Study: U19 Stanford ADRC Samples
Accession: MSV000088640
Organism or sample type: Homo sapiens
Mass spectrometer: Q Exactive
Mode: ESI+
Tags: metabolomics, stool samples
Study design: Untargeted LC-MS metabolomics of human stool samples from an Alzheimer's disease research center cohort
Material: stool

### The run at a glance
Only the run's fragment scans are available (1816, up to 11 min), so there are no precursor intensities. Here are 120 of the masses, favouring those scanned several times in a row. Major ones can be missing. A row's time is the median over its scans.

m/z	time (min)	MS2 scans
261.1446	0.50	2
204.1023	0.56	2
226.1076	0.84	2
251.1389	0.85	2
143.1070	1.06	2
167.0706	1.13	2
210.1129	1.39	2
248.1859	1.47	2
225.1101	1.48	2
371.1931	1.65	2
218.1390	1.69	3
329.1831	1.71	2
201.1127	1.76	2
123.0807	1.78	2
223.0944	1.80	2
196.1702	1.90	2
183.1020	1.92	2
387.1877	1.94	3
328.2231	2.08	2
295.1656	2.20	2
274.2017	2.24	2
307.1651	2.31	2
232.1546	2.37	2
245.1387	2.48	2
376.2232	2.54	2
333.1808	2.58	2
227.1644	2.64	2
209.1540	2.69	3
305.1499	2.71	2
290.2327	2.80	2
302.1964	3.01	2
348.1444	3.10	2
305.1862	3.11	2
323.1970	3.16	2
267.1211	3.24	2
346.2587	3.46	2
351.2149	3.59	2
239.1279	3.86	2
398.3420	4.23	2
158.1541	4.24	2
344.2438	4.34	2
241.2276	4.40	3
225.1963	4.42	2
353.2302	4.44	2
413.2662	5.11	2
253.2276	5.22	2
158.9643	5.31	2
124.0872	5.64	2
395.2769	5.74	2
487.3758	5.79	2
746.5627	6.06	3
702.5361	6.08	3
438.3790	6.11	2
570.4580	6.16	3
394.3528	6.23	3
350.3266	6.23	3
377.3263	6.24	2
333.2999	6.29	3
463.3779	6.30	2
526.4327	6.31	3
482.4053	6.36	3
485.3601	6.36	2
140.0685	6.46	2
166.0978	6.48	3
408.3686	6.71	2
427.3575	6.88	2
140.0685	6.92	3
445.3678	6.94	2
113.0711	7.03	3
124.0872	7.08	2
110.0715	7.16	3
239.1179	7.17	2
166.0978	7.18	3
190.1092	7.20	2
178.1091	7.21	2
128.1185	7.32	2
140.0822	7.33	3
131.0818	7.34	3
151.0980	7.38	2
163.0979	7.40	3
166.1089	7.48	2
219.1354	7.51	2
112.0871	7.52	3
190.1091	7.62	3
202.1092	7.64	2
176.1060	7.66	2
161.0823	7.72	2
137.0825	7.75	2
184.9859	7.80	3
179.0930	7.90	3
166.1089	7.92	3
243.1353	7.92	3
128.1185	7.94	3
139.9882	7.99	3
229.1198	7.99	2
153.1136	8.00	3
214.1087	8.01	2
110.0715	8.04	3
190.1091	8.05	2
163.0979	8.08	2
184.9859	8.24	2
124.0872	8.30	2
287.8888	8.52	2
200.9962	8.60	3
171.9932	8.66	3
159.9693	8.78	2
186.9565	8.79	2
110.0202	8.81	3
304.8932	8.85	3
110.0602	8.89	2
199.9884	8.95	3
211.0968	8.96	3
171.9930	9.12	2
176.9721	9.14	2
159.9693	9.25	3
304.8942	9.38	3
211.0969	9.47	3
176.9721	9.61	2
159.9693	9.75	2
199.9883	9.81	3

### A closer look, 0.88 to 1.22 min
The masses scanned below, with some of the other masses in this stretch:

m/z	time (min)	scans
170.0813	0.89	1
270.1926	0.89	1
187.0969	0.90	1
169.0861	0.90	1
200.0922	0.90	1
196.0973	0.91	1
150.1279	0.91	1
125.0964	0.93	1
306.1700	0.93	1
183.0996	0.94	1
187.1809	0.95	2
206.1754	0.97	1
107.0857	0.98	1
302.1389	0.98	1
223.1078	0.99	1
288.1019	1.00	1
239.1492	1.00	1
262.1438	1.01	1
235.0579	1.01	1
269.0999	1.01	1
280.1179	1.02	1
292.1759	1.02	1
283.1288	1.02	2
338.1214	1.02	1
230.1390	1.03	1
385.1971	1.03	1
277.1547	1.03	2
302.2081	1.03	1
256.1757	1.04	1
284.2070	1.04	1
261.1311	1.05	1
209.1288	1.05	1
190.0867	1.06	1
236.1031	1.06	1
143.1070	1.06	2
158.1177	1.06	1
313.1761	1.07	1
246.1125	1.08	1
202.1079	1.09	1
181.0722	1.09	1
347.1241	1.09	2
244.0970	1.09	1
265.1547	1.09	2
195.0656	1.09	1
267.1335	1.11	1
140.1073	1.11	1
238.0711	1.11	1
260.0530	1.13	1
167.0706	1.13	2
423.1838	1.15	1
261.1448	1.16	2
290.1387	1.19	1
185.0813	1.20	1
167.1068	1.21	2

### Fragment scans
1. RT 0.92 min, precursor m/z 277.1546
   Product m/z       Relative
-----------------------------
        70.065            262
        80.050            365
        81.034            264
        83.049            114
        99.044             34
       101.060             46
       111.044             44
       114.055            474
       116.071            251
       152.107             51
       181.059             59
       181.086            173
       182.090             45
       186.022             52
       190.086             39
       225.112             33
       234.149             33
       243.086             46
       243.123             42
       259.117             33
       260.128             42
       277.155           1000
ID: [M]+ of C15H21N2O3; best candidate, uncertain: O=C(O)C1CCCN1C(=O)CCCC[n+]1ccccc1. A better scan would help confirm this.
Assigned peaks:
- 70.065 C4H8N+
- 80.050 C5H6N+
- 81.034 C5H5O+
- 83.049 C5H7O+
- 99.044 C5H7O2+
- 101.060 C5H9O2+
- 111.044 C6H7O2+
- 114.055 C5H8NO2+
- 116.071 C5H10NO2+
- 152.107 C9H14NO+
- 181.086 C10H13O3+ loss of C5H8N2
- 190.086 C11H12NO2+ loss of C4H9NO
- 234.149 C14H20NO2+ loss of HNCO
- 260.128 C15H18NO3+ loss of NH3
- 277.155 C15H21N2O3+ (precursor)
Ranked candidates for C15H21N2O3 [M]+:
- O=C(O)C1CCCN1C(=O)CCCC[n+]1ccccc1 (0.61)
- other (0.39)

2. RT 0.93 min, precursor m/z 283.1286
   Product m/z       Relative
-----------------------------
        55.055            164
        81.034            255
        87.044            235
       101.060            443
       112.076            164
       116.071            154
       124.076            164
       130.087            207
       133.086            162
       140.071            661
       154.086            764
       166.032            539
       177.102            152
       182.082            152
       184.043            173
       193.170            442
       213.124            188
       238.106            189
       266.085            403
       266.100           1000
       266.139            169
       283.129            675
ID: Ion formula probably C13H19N2O5+. A better scan would help confirm this.
Assigned peaks:
- 55.055 C4H7+
- 81.034 C5H5O+
- 87.044 C4H7O2+
- 101.060 C5H9O2+
- 112.076 C6H10NO+
- 116.071 C5H10NO2+
- 124.076 C7H10NO+
- 130.087 C6H12NO2+
- 133.086 C6H13O3+
- 140.071 C7H10NO2+
- 154.086 C8H12NO2+
- 177.102 C10H13N2O+
- 182.082 C9H12NO3+
- 213.124 C10H17N2O3+ loss of C3H2O2
- 283.129 C13H19N2O5+ (precursor)

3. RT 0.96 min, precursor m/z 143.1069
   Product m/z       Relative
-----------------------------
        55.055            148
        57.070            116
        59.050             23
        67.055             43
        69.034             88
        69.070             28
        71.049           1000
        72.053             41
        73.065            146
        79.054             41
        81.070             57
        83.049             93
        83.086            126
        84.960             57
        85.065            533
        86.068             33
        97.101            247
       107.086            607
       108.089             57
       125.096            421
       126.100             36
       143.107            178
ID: The ion is C8H15O2+.
Assigned peaks:
- 55.055 C4H7+ loss of C4H8O2
- 57.070 C4H9+ loss of C4H6O2
- 67.055 C5H7+ loss of C3H8O2
- 69.034 C4H5O+ loss of C4H10O
- 71.049 C4H7O+ loss of C4H8O
- 73.065 C4H9O+ loss of C4H6O
- 79.054 C6H7+
- 81.070 C6H9+ loss of C2H6O2
- 83.049 C5H7O+ loss of C3H8O
- 83.086 C6H11+ loss of C2H4O2
- 85.065 C5H9O+ loss of C3H6O
- 97.101 C7H13+ loss of CH2O2
- 107.086 C8H11+ loss of 2 H2O
- 125.096 C8H13O+ loss of H2O
- 143.107 C8H15O2+ (precursor)

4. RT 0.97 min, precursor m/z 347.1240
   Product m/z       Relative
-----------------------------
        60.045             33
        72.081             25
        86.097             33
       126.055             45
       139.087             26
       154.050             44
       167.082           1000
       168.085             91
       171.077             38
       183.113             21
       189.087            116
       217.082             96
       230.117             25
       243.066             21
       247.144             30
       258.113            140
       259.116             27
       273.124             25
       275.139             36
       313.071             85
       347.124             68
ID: Ion C17H19N2O6+, likely [M+H]+ of C17H18N2O6; structure open.
Assigned peaks:
- 126.055 C6H8NO2+
- 154.050 C7H8NO3+
- 167.082 C8H11N2O2+
- 189.087 C7H13N2O4+
- 217.082 C8H13N2O5+
- 258.113 C15H16NO3+ loss of C2H3NO3
- 347.124 C17H19N2O6+ (precursor)

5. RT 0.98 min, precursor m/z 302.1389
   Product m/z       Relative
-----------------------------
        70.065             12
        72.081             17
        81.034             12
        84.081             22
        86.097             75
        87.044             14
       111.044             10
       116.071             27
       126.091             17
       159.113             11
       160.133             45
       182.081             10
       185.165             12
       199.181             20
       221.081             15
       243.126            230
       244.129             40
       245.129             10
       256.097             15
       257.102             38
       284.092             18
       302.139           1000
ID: Ion C17H20NO4+, likely [M+H]+ of C17H19NO4; structure open. A better scan would help confirm this.
Assigned peaks:
- 70.065 C4H8N+
- 72.081 C4H10N+
- 81.034 C5H5O+
- 84.081 C5H10N+
- 86.097 C5H12N+
- 87.044 C4H7O2+
- 111.044 C6H7O2+
- 116.071 C5H10NO2+
- 126.091 C7H12NO+
- 182.081 C9H12NO3+
- 221.081 C12H13O4+ loss of C5H7N
- 243.126 C15H17NO2+•
- 256.097 C15H14NO3+ loss of C2H6O
- 302.139 C17H20NO4+ (precursor)
Ranked candidates for C17H19NO4 [M+H]+:
- Fenoxycarb, CCOC(=O)NCCOc1ccc(Oc2ccccc2)cc1 (0.25)
- other (0.75)

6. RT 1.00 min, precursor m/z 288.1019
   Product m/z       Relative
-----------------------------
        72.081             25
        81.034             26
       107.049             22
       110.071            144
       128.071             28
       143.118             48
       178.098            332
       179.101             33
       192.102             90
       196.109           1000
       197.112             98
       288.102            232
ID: Fragments with one fitting formula: 110.071 C5H8N3+. Tentative formulas, best first: C11H18N3O4S+ 0.36.

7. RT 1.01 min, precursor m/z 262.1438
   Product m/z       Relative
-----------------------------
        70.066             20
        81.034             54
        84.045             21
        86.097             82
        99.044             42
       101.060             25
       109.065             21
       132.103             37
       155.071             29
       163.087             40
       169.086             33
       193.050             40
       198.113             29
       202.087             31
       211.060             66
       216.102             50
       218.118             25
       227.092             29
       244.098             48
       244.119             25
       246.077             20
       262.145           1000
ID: Ion C15H20NO3+, likely [M+H]+ of C15H19NO3; structure open.
Assigned peaks:
- 70.066 C4H8N+
- 81.034 C5H5O+
- 84.045 C4H6NO+
- 86.097 C5H12N+
- 99.044 C5H7O2+
- 101.060 C5H9O2+
- 109.065 C7H9O+
- 132.103 C6H14NO2+
- 155.071 C8H11O3+
- 169.086 C9H13O3+ loss of C6H7N
- 198.113 C10H16NO3+ loss of C5H4
- 202.087 C12H12NO2+ loss of C3H8O
- 216.102 C13H14NO2+ loss of C2H6O
- 218.118 C13H16NO2+ loss of C2H4O
- 262.145 C15H20NO3+ (precursor)

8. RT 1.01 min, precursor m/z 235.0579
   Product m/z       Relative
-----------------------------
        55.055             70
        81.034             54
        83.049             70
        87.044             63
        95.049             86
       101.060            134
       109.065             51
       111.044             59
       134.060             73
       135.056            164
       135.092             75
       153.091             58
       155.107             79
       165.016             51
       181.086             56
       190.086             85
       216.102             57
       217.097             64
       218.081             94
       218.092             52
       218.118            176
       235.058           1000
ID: Ion formula probably C10H12NaO5+. A better scan would help confirm this.

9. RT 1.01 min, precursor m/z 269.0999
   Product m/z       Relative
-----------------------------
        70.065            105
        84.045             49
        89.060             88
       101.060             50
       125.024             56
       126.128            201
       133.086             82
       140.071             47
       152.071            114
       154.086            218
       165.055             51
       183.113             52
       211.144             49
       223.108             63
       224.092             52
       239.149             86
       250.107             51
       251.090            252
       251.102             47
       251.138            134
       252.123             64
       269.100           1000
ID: Precursor loses H2O to 251.090. Fragments with one fitting formula: 152.071 C8H10NO2+, 140.071 C7H10NO2+, 133.086 C6H13O3+, 101.060 C5H9O2+, 89.060 C4H9O2+, 84.045 C4H6NO+, 70.065 C4H8N+.

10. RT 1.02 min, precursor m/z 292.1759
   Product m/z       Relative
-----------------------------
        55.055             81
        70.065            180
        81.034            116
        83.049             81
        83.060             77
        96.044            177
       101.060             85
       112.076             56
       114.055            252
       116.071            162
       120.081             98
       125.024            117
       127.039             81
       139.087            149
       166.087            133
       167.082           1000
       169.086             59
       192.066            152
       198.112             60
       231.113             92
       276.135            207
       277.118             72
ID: Fragments with one fitting formula: 167.082 C8H11N2O2+, 139.087 C7H11N2O+, 116.071 C5H10NO2+, 114.055 C5H8NO2+, 101.060 C5H9O2+, 83.060 C4H7N2+, 83.049 C5H7O+, 81.034 C5H5O+, 70.065 C4H8N+, 55.055 C4H7+.

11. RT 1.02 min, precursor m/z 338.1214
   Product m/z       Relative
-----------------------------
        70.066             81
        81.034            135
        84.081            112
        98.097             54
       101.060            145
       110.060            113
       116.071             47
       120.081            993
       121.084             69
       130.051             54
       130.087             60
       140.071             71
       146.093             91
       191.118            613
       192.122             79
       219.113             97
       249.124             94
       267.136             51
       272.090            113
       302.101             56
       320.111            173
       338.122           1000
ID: Ion formula probably C14H21NNaO7+. A better scan would help confirm this.
Assigned peaks:
- 70.066 C4H8N+
- 81.034 C5H5O+
- 84.081 C5H10N+
- 98.097 C6H12N+
- 101.060 C5H9O2+
- 110.060 C6H8NO+
- 116.071 C5H10NO2+
- 120.081 C8H10N+
- 130.051 C5H8NO3+
- 130.087 C6H12NO2+
- 140.071 C7H10NO2+
- 320.111 C14H19NNaO6+ loss of H2O
- 338.122 C14H21NNaO7+ (precursor)

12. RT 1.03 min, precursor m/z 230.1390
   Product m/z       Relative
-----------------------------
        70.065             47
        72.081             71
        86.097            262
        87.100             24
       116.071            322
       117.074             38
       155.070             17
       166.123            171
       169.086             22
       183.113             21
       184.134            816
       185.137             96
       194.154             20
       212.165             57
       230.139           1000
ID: The ion is C11H20NO4+.
Assigned peaks:
- 70.065 C4H8N+
- 72.081 C4H10N+
- 86.097 C5H12N+
- 116.071 C5H10NO2+
- 166.123 C10H16NO+ loss of CH2O2 + H2O
- 184.134 C10H18NO2+ loss of CH2O2
- 230.139 C11H20NO4+ (precursor)

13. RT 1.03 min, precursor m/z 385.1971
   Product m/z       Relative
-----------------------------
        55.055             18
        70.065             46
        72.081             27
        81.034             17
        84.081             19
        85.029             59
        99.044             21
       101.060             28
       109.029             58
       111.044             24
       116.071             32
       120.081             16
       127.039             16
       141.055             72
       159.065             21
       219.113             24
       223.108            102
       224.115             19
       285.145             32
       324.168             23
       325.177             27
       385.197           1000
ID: Ion formula probably C18H29N2O7+.
Assigned peaks:
- 55.055 C4H7+
- 70.065 C4H8N+
- 72.081 C4H10N+
- 81.034 C5H5O+
- 84.081 C5H10N+
- 85.029 C4H5O2+
- 99.044 C5H7O2+
- 101.060 C5H9O2+
- 109.029 C6H5O2+
- 111.044 C6H7O2+
- 116.071 C5H10NO2+
- 120.081 C8H10N+
- 127.039 C6H7O3+
- 141.055 C7H9O3+
- 159.065 C7H11O4+
- 219.113 C12H15N2O2+
- 223.108 C11H15N2O3+
- 224.115 C11H16N2O3+•
- 285.145 C13H21N2O5+
- 324.168 C16H24N2O5+•
- 325.177 C16H25N2O5+ loss of C2H4O2
- 385.197 C18H29N2O7+ (precursor)

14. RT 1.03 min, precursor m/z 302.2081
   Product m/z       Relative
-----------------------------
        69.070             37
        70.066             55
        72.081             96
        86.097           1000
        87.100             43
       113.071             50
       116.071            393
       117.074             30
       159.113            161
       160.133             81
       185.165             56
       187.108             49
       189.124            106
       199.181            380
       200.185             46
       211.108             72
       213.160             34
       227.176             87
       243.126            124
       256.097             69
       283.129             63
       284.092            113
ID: Ion C14H28N3O4+, likely [M+H]+ of C14H27N3O4; structure open.
Assigned peaks:
- 70.066 C4H8N+
- 72.081 C4H10N+
- 86.097 C5H12N+
- 113.071 C5H9N2O+
- 116.071 C5H10NO2+
- 159.113 C7H15N2O2+
- 160.133 C8H18NO2+
- 185.165 C10H21N2O+
- 187.108 C8H15N2O3+
- 189.124 C8H17N2O3+
- 199.181 C11H23N2O+
- 227.176 C12H23N2O2+ loss of C2H5NO2

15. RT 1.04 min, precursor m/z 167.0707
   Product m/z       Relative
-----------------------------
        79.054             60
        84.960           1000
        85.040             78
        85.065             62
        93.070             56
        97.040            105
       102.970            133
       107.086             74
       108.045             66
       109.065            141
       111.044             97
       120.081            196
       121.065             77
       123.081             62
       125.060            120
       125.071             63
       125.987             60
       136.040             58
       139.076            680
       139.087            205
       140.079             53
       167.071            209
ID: Precursor loses CO to 139.076, C2H2O to 125.060. Fragments with one fitting formula: 125.071 C6H9N2O+, 125.060 C7H9O2+, 123.081 C8H11O+, 121.065 C8H9O+, 111.044 C6H7O2+, 109.065 C7H9O+, 108.045 C6H6NO+, 107.086 C8H11+, 97.040 C4H5N2O+, 93.070 C7H9+, 85.065 C5H9O+, 79.054 C6H7+.

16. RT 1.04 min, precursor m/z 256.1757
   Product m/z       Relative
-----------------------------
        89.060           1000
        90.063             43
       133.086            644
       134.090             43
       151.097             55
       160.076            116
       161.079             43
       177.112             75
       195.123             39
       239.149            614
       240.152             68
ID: C10H22O6, seen as [M+NH4]+; assigned to pentaethylene glycol, OCCOCCOCCOCCOCCO.
Assigned peaks:
- 89.060 C4H9O2+ (piece *CCOCCO)
- 133.086 C6H13O3+ (piece *CCOCCOCCO)
- 151.097 C6H15O4+ (piece *OCCOCCOCCO)
- 177.112 C8H17O4+ (piece *CCOCCOCCOCCO)
- 239.149 C10H23O6+ loss of NH3
Ranked candidates for C10H22O6 [M+NH4]+:
- pentaethylene glycol, OCCOCCOCCOCCOCCO (0.91)
- other (0.09)

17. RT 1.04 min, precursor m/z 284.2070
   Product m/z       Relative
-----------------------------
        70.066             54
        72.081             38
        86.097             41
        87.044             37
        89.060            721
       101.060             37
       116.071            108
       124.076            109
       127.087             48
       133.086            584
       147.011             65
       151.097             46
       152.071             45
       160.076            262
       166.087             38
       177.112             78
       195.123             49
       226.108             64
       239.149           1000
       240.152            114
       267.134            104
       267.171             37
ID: [M+NH4]+ of C12H26O6; best candidate, uncertain: 3,6,9,12,15-Pentaoxaheptadecan-1-ol, CCOCCOCCOCCOCCOCCO.
Assigned peaks:
- 89.060 C4H9O2+
- 133.086 C6H13O3+
- 151.097 C6H15O4+
- 195.123 C8H19O5+ loss of C4H11NO
- 239.149 C10H23O6+ loss of C2H7N
Ranked candidates for C12H26O6 [M+NH4]+:
- 3,6,9,12,15-Pentaoxaheptadecan-1-ol, CCOCCOCCOCCOCCOCCO (0.51)
- other (0.49)

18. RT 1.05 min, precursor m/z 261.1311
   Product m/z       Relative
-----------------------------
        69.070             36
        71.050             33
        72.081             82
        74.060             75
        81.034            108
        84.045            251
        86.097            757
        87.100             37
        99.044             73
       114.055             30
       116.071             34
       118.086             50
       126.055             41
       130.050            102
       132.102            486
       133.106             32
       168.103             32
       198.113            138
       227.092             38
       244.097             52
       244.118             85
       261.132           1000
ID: Elutes with scan 16, and the two masses fit one molecule, C10H22O6, as [M+NH4]+ there and [M+Na]+ here. From this scan alone: Fragments with one fitting formula: 132.102 C6H14NO2+, 126.055 C6H8NO2+, 118.086 C5H12NO2+, 86.097 C5H12N+, 84.045 C4H6NO+, 81.034 C5H5O+, 74.060 C3H8NO+, 72.081 C4H10N+.

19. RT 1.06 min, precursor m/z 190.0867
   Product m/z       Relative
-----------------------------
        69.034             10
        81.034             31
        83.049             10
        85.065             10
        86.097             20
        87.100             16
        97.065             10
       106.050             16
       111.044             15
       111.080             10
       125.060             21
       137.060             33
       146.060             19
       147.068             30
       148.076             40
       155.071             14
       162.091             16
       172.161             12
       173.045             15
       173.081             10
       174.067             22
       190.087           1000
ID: Ion C11H12NO2+, likely [M+H]+ of C11H11NO2; structure open.
Assigned peaks:
- 69.034 C4H5O+
- 81.034 C5H5O+
- 83.049 C5H7O+
- 85.065 C5H9O+
- 97.065 C6H9O+ loss of C5H3NO
- 111.044 C6H7O2+ loss of C5H5N
- 125.060 C7H9O2+ loss of C4H3N
- 137.060 C8H9O2+ loss of C3H3N
- 146.060 C9H8NO+ loss of C2H4O
- 147.068 C9H9NO+•
- 148.076 C9H10NO+ loss of C2H2O
- 162.091 C10H12NO+ loss of CO
- 190.087 C11H12NO2+ (precursor)

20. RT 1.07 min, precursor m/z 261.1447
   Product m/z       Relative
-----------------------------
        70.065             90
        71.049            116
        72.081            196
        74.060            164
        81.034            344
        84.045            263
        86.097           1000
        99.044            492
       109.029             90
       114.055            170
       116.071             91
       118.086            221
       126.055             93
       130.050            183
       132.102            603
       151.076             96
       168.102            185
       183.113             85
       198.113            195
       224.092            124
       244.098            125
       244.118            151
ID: [M+H]+ of C11H20N2O5; a weak lead is gamma-Glutamylleucine, CC(C)CC(NC(=O)CCC(N)C(=O)O)C(=O)O or something close to it.
Assigned peaks:
- 70.065 C4H8N+
- 71.049 C4H7O+
- 72.081 C4H10N+
- 74.060 C3H8NO+
- 81.034 C5H5O+
- 84.045 C4H6NO+
- 86.097 C5H12N+
- 99.044 C5H7O2+
- 109.029 C6H5O2+
- 114.055 C5H8NO2+
- 116.071 C5H10NO2+
- 118.086 C5H12NO2+
- 126.055 C6H8NO2+
- 130.050 C5H8NO3+
- 132.102 C6H14NO2+
- 151.076 C9H11O2+
- 168.102 C9H14NO2+ loss of C2H7NO3
- 183.113 C9H15N2O2+ loss of C2H6O3
- 198.113 C10H16NO3+ loss of CH5NO2
- 244.118 C11H18NO5+ loss of NH3
Ranked candidates for C11H20N2O5 [M+H]+:
- gamma-Glutamylleucine, CC(C)CC(NC(=O)CCC(N)C(=O)O)C(=O)O (0.27)
- gamma-Glu-Ile, CCC(C)C(NC(=O)CCC(N)C(=O)O)C(=O)O (0.16)
- other (0.57)

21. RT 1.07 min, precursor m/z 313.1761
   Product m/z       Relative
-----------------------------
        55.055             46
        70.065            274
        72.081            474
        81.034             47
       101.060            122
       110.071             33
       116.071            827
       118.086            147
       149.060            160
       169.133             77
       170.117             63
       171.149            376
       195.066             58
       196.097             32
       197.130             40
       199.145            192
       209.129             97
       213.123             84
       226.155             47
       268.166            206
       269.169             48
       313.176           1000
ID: Ion formula probably C15H25N2O5+.
Assigned peaks:
- 55.055 C4H7+
- 70.065 C4H8N+
- 72.081 C4H10N+
- 81.034 C5H5O+
- 101.060 C5H9O2+
- 116.071 C5H10NO2+
- 118.086 C5H12NO2+
- 149.060 C9H9O2+
- 169.133 C9H17N2O+
- 170.117 C9H16NO2+
- 171.149 C9H19N2O+
- 195.066 C10H11O4+
- 197.130 C10H17N2O2+
- 199.145 C10H19N2O2+
- 209.129 C11H17N2O2+
- 213.123 C10H17N2O3+
- 313.176 C15H25N2O5+ (precursor)

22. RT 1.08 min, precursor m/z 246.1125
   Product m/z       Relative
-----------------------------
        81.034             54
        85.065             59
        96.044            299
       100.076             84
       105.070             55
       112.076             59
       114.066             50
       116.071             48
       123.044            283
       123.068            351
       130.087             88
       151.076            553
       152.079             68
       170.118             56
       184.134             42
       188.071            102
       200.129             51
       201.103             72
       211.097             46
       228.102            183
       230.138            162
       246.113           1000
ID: The ion is C14H16NO3+.
Assigned peaks:
- 81.034 C5H5O+
- 85.065 C5H9O+
- 96.044 C5H6NO+
- 100.076 C5H10NO+
- 105.070 C8H9+
- 112.076 C6H10NO+
- 116.071 C5H10NO2+
- 123.044 C7H7O2+
- 123.068 C7H9NO+•
- 130.087 C6H12NO2+
- 151.076 C9H11O2+ loss of C5H5NO
- 188.071 C11H10NO2+ loss of C3H6O
- 228.102 C14H14NO2+ loss of H2O
- 246.113 C14H16NO3+ (precursor)

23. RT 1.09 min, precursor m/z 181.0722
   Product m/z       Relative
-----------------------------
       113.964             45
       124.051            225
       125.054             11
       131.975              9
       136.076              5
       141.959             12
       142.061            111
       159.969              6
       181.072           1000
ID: Likely Theophylline, Cn1c(=O)c2[nH]cnc2n(C)c1=O (C7H8N4O2, [M+H]+). Class: Imidazopyrimidines.
Assigned peaks:
- 124.051 C5H6N3O+ loss of C2H3NO
- 142.061 C5H8N3O2+ loss of C2HN
- 181.072 C7H9N4O2+ (precursor)
Ranked candidates for C7H8N4O2 [M+H]+:
- Theophylline, Cn1c(=O)c2[nH]cnc2n(C)c1=O (0.81)
- Paraxanthine, Cn1c(O)nc2ncn(C)c2c1=O (0.07)
- other (0.12)

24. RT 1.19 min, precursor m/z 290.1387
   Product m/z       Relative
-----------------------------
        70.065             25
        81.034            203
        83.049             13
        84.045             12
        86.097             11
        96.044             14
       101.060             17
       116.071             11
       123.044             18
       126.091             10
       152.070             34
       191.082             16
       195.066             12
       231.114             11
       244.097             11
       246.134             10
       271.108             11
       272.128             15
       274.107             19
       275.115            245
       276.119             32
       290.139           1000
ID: The ion is C16H20NO4+.
Assigned peaks:
- 70.065 C4H8N+
- 81.034 C5H5O+
- 83.049 C5H7O+
- 84.045 C4H6NO+
- 86.097 C5H12N+
- 96.044 C5H6NO+
- 101.060 C5H9O2+
- 116.071 C5H10NO2+
- 123.044 C7H7O2+
- 126.091 C7H12NO+
- 152.070 C8H10NO2+
- 195.066 C10H11O4+ loss of C6H9N
- 244.097 C14H14NO3+ loss of C2H6O
- 272.128 C16H18NO3+ loss of H2O
- 274.107 C15H16NO4+ loss of CH4
- 275.115 C15H17NO4+•
- 290.139 C16H20NO4+ (precursor)

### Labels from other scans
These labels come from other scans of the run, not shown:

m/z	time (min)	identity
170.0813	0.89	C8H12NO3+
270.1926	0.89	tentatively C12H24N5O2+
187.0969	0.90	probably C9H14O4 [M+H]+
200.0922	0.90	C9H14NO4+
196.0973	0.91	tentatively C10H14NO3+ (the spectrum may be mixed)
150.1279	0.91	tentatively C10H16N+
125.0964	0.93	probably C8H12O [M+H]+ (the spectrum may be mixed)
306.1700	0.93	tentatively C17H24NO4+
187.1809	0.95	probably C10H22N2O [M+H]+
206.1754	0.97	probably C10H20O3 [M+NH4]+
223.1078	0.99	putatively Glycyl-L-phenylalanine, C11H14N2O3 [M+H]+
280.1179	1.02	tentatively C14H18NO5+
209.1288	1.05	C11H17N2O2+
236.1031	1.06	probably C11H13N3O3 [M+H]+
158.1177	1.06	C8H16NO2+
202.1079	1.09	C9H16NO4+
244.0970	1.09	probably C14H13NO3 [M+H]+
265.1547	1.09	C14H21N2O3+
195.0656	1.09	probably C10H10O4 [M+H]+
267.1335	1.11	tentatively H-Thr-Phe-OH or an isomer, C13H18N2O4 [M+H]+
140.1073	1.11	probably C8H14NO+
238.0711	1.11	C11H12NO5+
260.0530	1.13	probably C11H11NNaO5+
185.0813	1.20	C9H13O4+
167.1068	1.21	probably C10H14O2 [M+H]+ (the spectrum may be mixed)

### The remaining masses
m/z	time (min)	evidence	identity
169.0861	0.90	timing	probably [M+H-H2O]+ of the molecule that gives 187.0969 (C9H14O4)
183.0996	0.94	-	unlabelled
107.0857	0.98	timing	probably [M+H-H2O]+ of the molecule that gives 125.0964 (C8H12O)
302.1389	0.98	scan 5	probably C17H19NO4 [M+H]+
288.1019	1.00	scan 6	unlabelled
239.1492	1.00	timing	probably [M+H]+ of the molecule that gives 256.1757 (pentaethylene glycol), usually a lab contaminant
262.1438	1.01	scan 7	probably C15H19NO3 [M+H]+
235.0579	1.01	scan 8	tentatively C10H12NaO5+
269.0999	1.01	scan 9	unlabelled
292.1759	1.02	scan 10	unlabelled
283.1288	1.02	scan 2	tentatively C13H19N2O5+
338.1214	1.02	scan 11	tentatively C14H21NNaO7+
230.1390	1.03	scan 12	C11H20NO4+
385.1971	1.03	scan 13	tentatively C18H29N2O7+
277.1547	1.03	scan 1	tentatively O=C(O)C1CCCN1C(=O)CCCC[n+]1ccccc1, C15H21N2O3 [M]+
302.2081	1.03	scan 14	probably C14H27N3O4 [M+H]+
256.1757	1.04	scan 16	pentaethylene glycol, C10H22O6 [M+NH4]+, usually a lab contaminant
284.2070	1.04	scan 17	tentatively 3,6,9,12,15-Pentaoxaheptadecan-1-ol, C12H26O6 [M+NH4]+, usually a lab contaminant
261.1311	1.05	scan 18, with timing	probably [M+Na]+ of the molecule that gives 256.1757 (pentaethylene glycol), usually a lab contaminant
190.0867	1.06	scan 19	probably C11H11NO2 [M+H]+
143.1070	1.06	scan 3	C8H15O2+
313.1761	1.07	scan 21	tentatively C15H25N2O5+
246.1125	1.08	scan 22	C14H16NO3+
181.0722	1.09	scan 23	likely Theophylline, C7H8N4O2 [M+H]+
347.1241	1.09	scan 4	probably C17H18N2O6 [M+H]+
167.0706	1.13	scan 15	unlabelled
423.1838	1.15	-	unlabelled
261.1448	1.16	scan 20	tentatively gamma-Glutamylleucine or an isomer, C11H20N2O5 [M+H]+
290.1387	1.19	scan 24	C16H20NO4+

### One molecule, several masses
- At 0.90 min, 2 masses probably come from one molecule, C9H14O4: 187.0969 [M+H]+ and 169.0861 [M+H-H2O]+.
- At 0.93 min, 2 masses probably come from one molecule, C8H12O: 125.0964 [M+H]+ and 107.0857 [M+H-H2O]+.
- At 1.04 min, 3 masses probably come from one molecule, pentaethylene glycol (C10H22O6), usually a lab contaminant: 256.1757 [M+NH4]+, 239.1492 [M+H]+ and 261.1311 [M+Na]+.